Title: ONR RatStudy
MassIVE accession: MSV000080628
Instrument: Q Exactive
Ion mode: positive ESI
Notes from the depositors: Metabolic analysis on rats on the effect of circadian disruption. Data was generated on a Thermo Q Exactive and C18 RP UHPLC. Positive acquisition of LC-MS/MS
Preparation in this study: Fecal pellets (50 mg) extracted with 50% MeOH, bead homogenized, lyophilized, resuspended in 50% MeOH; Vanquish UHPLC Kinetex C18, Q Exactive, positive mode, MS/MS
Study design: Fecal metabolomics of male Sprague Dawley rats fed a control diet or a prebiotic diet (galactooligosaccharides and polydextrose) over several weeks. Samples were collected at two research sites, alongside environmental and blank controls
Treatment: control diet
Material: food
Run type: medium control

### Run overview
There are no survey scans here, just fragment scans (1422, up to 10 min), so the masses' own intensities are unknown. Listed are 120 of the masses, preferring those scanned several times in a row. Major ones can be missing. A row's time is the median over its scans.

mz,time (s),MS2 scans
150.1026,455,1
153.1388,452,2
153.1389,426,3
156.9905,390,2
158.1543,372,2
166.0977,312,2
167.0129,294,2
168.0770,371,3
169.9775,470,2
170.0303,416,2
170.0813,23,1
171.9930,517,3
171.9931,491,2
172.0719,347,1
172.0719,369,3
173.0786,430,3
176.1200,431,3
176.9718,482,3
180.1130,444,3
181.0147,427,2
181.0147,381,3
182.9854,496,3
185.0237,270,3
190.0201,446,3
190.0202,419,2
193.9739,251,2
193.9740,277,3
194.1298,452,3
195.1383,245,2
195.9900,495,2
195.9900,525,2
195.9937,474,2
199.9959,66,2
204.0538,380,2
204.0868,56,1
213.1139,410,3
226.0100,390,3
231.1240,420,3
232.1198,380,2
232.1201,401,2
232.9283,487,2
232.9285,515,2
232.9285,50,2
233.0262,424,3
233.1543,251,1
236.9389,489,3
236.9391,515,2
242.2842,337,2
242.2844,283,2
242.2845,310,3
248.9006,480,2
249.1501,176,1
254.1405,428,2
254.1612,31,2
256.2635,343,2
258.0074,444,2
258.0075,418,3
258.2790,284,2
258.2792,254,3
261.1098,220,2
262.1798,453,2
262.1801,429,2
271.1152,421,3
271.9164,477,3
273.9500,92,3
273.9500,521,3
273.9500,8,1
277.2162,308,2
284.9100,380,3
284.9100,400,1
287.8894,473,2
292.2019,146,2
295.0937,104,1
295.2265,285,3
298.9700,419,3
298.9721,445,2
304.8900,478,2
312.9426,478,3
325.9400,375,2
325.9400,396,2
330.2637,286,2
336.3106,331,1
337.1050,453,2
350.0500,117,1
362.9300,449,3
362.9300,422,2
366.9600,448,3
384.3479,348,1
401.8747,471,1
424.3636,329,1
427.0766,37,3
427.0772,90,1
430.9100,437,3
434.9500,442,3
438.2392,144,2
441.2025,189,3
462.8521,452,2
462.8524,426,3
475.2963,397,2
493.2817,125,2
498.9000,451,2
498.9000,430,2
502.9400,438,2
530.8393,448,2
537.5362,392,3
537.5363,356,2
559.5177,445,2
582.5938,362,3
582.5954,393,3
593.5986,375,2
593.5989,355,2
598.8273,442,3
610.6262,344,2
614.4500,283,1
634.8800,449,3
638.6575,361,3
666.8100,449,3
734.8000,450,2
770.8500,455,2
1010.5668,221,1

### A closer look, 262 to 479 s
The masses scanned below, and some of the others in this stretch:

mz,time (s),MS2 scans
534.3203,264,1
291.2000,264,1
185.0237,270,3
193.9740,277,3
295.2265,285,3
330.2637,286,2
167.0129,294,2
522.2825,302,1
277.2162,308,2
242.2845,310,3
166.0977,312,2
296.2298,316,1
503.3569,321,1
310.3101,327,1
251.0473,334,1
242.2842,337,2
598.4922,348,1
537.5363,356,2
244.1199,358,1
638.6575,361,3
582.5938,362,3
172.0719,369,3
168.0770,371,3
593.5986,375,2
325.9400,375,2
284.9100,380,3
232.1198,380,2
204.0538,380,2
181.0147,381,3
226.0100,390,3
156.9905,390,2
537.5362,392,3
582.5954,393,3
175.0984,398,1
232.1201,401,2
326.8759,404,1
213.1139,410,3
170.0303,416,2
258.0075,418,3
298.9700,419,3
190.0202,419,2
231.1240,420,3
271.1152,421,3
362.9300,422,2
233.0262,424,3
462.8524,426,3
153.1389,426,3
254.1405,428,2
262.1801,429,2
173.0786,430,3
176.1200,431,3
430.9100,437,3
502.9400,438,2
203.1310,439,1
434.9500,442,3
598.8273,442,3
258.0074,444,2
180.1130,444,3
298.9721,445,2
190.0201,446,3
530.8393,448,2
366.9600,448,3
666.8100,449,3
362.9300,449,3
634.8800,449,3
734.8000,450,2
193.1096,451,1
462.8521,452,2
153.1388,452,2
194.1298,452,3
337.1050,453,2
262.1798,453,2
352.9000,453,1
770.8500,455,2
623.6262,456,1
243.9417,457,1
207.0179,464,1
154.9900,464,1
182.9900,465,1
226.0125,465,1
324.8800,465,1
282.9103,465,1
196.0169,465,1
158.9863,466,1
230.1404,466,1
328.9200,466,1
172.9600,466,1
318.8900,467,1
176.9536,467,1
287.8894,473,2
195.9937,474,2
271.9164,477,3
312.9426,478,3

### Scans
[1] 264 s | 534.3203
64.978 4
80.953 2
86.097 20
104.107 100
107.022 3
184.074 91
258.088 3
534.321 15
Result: Probably PC 18:2, C26H48NO8P, as [M+H]+. Confidence 0.88.
Peaks: 86.097 = C5H12N+; 104.107 = C5H14NO+; 184.074 = C5H15NO4P+; 534.321 = precursor

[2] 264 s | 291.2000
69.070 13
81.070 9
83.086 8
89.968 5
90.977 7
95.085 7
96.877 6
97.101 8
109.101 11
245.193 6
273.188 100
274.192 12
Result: Ion C15H31O3S+, likely [M+H]+ of C15H30O3S; structure open. Confidence 0.74.
Peaks: 69.070 = C5H9+; 81.070 = C6H9+; 83.086 = C6H11+; 95.085 = C7H11+; 97.101 = C7H13+ loss of C8H18O3S; 109.101 = C8H13+; 245.193 = C14H29OS+ loss of CH2O2; 273.188 = C15H29O2S+ loss of H2O

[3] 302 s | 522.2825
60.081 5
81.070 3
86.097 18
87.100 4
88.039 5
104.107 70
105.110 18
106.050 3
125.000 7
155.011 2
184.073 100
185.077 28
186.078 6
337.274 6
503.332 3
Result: Tentative composition C22H46NNaO9P+. Another ion of the same compound would help confirm this. Confidence 0.53.
Peaks: 60.081 = C3H10N+; 86.097 = C5H12N+; 88.039 = C3H6NO2+; 104.107 = C5H14NO+

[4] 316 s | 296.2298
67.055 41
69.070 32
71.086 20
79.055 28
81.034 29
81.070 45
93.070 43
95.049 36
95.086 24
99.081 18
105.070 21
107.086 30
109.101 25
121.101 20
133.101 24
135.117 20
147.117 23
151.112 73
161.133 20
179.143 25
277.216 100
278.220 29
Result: Tentatively the lipid FA 18:3;O (C18H30O3, [M+H]+). The selected precursor is its M+1 isotope peak. Confidence 0.51.

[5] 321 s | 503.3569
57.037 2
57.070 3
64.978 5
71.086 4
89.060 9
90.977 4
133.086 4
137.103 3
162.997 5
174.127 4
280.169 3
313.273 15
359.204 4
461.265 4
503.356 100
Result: Ion C25H52NaO8+, likely [M+Na]+ of C25H52O8; structure open. Another ion of the same compound would help confirm this. Confidence 0.85.
Peaks: 57.070 = C4H9+; 71.086 = C5H11+; 89.060 = C4H9O2+; 133.086 = C6H13O3+; 313.273 = C19H37O3+; 359.204 = C16H32NaO7+ loss of C9H20O; 503.356 = precursor

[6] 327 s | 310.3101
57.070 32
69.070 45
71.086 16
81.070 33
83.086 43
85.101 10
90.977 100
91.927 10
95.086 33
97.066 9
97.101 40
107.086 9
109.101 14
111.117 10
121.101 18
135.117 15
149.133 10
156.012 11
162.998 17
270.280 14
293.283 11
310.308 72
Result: Losses from the precursor: NH3 to 293.283. Low-mass fragments fit 111.117 C8H15+, 109.101 C8H13+, 107.086 C8H11+, 97.101 C7H13+, 97.066 C6H9O+, 95.086 C7H11+, 85.101 C6H13+, 83.086 C6H11+, 81.070 C6H9+, 71.086 C5H11+, 69.070 C5H9+, 57.070 C4H9+.

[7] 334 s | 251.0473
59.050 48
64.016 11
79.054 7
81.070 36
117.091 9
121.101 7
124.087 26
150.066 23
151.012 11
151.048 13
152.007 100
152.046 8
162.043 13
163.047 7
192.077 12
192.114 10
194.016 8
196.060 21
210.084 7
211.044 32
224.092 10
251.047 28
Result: Low-mass fragments fit 81.070 C6H9+, 79.054 C6H7+, 59.050 C3H7O+.

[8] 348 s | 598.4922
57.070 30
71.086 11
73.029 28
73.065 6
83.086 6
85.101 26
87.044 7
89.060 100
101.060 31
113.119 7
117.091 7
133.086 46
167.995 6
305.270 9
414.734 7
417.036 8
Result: Tentatively CCCCCCCCCCCCCCCOCCOCCOCCOCCOCCOCCOCCOCCO or a related isomer (C31H64O9, [M+NH4]+). Confidence 0.61.
Peaks: 57.070 = C4H9+; 71.086 = C5H11+; 73.029 = C3H5O2+; 73.065 = C4H9O+; 83.086 = C6H11+; 85.101 = C6H13+; 87.044 = C4H7O2+; 101.060 = C5H9O2+; 117.091 = C6H13O2+; 305.270 = C17H37O4+

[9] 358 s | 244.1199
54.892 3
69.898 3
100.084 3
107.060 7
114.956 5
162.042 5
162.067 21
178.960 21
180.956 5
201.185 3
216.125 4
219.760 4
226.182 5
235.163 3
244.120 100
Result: Losses from the precursor: CO to 216.125. Low-mass fragments fit 107.060 C6H7N2+.

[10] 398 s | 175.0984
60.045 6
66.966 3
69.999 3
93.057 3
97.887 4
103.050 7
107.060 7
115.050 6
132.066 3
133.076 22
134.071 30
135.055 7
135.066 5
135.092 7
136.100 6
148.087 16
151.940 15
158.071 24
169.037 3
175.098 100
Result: Tentative composition C9H11N4+. Confidence 0.58.
Peaks: 93.057 = C6H7N+•; 107.060 = C6H7N2+ loss of C3H4N2; 133.076 = C8H9N2+ loss of CH2N2; 134.071 = C7H8N3+ loss of C2H3N; 135.066 = C6H7N4+ loss of C3H4; 135.092 = C8H11N2+ loss of CN2; 148.087 = C8H10N3+ loss of HCN; 158.071 = C9H8N3+ loss of NH3; 175.098 = precursor

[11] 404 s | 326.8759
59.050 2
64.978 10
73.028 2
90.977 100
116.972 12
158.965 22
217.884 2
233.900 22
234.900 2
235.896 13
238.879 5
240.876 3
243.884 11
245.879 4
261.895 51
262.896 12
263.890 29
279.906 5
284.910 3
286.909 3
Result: Reads as inorganic or metal-containing ion. Confidence 0.80.

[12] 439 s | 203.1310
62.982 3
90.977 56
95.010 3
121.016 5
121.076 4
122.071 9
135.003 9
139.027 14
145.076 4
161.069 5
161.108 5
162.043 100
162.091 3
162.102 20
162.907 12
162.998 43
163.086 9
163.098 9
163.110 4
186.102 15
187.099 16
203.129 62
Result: Tentative composition C11H15N4+. This spectrum alone may not be enough to confirm it. Some main peaks are unassigned, so the spectrum may be mixed.

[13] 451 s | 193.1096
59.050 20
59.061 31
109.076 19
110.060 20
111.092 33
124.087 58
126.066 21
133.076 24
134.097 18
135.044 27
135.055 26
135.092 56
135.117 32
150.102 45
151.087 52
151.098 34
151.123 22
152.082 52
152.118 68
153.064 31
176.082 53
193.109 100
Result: Tentative composition C9H13N4O+. This scan alone may not settle the call. Confidence 0.71.
Peaks: 59.050 = C3H7O+ loss of C6H6N4; 59.061 = C2H7N2+ loss of C7H6N2O; 109.076 = C6H9N2+ loss of C3H4N2O; 110.060 = C6H8NO+ loss of C3H5N3; 111.092 = C6H11N2+ loss of C3H2N2O; 124.087 = C6H10N3+ loss of C3H3NO; 126.066 = C5H8N3O+ loss of C4H5N; 133.076 = C8H9N2+ loss of CH4N2O; 135.055 = C7H7N2O+ loss of C2H6N2; 135.092 = C8H11N2+ loss of CH2N2O; 150.102 = C8H12N3+ loss of HNCO; 151.087 = C8H11N2O+ loss of CH2N2; 151.098 = C7H11N4+ loss of C2H2O; 152.082 = C7H10N3O+ loss of C2H3N; 176.082 = C9H10N3O+ loss of NH3; 193.109 = precursor

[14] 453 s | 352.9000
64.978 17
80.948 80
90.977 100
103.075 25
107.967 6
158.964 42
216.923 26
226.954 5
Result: Reads as inorganic or metal-containing ion. Confidence 0.80.

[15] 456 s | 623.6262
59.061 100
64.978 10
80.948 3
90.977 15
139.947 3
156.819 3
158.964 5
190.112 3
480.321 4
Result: Tentative formulas, best first: C43H79N2+, score 0.21. Low-mass fragments fit 59.061 C2H7N2+.

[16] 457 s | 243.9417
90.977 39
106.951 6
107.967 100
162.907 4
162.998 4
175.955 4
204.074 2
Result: Reads as inorganic or metal-containing ion. Confidence 0.80.

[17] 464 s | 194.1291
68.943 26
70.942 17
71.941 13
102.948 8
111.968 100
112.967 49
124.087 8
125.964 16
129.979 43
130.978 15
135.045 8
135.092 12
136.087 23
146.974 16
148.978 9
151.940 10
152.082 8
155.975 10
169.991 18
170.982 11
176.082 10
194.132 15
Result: Tentative composition C10H16N3O+. Some main peaks are unassigned, so the spectrum may be mixed.

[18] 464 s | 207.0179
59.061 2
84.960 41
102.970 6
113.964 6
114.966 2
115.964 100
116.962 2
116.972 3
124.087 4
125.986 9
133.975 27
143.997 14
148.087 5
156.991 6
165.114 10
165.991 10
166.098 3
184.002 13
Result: Reads as inorganic or metal-containing ion. Confidence 0.80.

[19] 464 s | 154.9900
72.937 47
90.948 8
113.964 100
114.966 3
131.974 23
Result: Reads as inorganic or metal-containing ion. Confidence 0.80.

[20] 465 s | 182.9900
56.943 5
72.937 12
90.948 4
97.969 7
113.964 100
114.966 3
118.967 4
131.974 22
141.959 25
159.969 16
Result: Reads as inorganic or metal-containing ion. Confidence 0.80.

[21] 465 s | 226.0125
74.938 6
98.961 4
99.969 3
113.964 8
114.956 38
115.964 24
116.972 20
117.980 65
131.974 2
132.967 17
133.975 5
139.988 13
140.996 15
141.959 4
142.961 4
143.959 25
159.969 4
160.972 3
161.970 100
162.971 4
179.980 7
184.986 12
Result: Reads as inorganic or metal-containing ion. Confidence 0.80.

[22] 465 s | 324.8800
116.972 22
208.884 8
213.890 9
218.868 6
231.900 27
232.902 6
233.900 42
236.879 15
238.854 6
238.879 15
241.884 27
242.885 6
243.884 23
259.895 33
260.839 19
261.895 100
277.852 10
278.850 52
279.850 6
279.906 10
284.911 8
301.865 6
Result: Reads as inorganic or metal-containing ion. Confidence 0.80.

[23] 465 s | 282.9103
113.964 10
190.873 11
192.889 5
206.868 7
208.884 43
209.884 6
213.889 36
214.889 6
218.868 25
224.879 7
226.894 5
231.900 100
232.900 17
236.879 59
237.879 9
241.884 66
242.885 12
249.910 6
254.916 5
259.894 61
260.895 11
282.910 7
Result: Reads as inorganic or metal-containing ion. Confidence 0.80.

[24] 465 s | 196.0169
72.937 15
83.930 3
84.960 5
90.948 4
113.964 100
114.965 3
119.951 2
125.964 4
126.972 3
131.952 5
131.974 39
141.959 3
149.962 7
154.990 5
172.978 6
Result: Reads as inorganic or metal-containing ion. Confidence 0.80.

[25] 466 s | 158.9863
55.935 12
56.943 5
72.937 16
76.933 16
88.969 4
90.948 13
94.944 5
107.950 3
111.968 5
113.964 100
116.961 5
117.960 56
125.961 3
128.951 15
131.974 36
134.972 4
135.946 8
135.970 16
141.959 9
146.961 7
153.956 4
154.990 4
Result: Reads as inorganic or metal-containing ion. Confidence 0.80.

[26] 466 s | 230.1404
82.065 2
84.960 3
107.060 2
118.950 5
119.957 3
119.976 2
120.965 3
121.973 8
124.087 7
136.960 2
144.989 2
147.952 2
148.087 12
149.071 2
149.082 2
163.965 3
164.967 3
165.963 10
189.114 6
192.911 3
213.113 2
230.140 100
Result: Tentative composition C12H16N5+.

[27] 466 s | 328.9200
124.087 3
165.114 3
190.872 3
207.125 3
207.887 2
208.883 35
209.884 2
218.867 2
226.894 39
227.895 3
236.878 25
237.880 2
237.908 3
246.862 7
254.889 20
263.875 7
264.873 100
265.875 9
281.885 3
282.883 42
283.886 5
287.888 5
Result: Reads as inorganic or metal-containing ion. Confidence 0.80.

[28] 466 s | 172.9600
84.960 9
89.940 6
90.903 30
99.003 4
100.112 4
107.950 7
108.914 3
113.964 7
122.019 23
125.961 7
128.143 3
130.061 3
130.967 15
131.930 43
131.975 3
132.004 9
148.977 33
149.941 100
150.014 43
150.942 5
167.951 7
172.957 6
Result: Reads as inorganic or metal-containing ion. Confidence 0.80.

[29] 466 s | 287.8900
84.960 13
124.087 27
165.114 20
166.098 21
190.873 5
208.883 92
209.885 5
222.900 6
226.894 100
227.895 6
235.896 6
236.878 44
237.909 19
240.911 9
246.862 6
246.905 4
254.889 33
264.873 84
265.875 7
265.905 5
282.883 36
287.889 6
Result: Reads as inorganic or metal-containing ion. Confidence 0.80.

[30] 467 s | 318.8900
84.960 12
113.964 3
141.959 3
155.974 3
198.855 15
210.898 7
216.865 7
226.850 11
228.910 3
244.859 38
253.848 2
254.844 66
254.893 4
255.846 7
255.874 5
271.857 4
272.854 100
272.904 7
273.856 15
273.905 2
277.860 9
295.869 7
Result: Reads as inorganic or metal-containing ion. Confidence 0.80.

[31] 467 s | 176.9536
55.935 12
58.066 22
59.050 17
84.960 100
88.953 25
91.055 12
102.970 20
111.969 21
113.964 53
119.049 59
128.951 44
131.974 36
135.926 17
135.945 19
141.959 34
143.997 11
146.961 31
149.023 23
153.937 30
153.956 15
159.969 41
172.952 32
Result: Reads as inorganic or metal-containing ion. Confidence 0.80.

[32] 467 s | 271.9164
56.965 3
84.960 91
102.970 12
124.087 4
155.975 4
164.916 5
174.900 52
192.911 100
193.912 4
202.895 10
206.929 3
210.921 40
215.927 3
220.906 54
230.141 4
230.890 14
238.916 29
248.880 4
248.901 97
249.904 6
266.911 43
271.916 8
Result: Reads as inorganic or metal-containing ion. Confidence 0.80.

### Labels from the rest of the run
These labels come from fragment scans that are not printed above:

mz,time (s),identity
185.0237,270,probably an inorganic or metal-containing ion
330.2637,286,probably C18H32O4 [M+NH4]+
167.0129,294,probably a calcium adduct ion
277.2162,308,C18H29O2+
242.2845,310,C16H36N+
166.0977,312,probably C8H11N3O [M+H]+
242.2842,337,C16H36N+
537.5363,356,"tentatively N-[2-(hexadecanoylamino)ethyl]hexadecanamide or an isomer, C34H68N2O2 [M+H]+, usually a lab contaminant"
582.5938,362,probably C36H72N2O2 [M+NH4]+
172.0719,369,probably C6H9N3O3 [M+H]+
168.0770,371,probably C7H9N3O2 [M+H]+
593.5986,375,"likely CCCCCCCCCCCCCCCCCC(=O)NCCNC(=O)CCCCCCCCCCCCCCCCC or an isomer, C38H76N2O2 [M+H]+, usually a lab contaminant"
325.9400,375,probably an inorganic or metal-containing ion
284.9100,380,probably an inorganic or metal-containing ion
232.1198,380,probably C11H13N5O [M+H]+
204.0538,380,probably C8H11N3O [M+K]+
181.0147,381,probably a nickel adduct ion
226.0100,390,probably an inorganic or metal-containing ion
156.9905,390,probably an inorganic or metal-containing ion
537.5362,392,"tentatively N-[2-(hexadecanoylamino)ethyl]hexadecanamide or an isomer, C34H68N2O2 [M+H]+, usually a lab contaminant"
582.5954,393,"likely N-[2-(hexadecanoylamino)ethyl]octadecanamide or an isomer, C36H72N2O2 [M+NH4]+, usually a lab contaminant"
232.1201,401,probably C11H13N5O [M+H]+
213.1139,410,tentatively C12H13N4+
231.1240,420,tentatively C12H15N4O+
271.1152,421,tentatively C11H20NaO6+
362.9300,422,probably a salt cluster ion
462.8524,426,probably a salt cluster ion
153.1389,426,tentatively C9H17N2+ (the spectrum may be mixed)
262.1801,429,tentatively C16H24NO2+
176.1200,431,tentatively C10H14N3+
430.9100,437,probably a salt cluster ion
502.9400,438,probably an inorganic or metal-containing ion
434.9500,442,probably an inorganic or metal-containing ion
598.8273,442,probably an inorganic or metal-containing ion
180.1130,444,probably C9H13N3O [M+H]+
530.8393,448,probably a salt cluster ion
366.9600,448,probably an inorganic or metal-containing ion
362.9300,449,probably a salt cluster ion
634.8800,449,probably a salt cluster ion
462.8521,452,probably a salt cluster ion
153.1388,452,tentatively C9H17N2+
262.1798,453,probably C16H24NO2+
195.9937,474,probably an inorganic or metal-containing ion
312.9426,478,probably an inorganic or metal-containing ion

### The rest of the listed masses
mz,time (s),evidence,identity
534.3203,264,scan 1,"likely PC 18:2, C26H48NO8P [M+H]+"
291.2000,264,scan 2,probably C15H30O3S [M+H]+
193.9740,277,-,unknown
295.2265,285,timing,probably [M+H-H2O]+ of the molecule that gives 330.2637 (C18H32O4)
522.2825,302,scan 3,tentatively C22H46NNaO9P+
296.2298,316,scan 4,perhaps an isotope peak of C18H31O3+
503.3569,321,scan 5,probably C25H52O8 [M+Na]+
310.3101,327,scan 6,unknown
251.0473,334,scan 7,unknown
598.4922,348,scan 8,"tentatively CCCCCCCCCCCCCCCOCCOCCOCCOCCOCCOCCOCCOCCO or an isomer, C31H64O9 [M+NH4]+, usually a lab contaminant"
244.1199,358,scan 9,unknown
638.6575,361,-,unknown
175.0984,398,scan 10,tentatively C9H11N4+
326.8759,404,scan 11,probably an inorganic or metal-containing ion
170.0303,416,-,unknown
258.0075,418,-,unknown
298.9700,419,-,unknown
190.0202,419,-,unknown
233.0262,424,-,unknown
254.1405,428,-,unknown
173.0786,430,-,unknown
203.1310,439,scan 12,tentatively C11H15N4+ (the spectrum may be mixed)
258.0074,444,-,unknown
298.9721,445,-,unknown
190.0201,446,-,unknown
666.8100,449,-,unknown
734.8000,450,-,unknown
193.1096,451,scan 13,tentatively C9H13N4O+
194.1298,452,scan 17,tentatively C10H16N3O+ (the spectrum may be mixed)
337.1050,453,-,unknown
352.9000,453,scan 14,probably an inorganic or metal-containing ion
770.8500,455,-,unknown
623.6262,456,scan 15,unknown
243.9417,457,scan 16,probably an inorganic or metal-containing ion
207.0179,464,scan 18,probably an inorganic or metal-containing ion
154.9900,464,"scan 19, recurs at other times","probably an inorganic or metal-containing ion (perhaps background, or a peak's tail)"
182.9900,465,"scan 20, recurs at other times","probably an inorganic or metal-containing ion (perhaps background, or a peak's tail)"
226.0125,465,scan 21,probably an inorganic or metal-containing ion
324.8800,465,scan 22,probably an inorganic or metal-containing ion
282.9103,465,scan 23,probably an inorganic or metal-containing ion
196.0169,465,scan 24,probably an inorganic or metal-containing ion
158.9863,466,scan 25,probably an inorganic or metal-containing ion
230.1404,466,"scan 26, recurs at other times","tentatively C12H16N5+ (perhaps background, or a peak's tail)"
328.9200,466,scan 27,probably an inorganic or metal-containing ion
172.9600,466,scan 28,probably an inorganic or metal-containing ion
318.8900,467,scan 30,probably an inorganic or metal-containing ion
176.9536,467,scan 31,probably an inorganic or metal-containing ion
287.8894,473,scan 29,probably an inorganic or metal-containing ion
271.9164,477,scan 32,probably an inorganic or metal-containing ion

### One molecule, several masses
- At 286 s, 2 masses probably come from one molecule, C18H32O4: 330.2637 [M+NH4]+ and 295.2265 [M+H-H2O]+.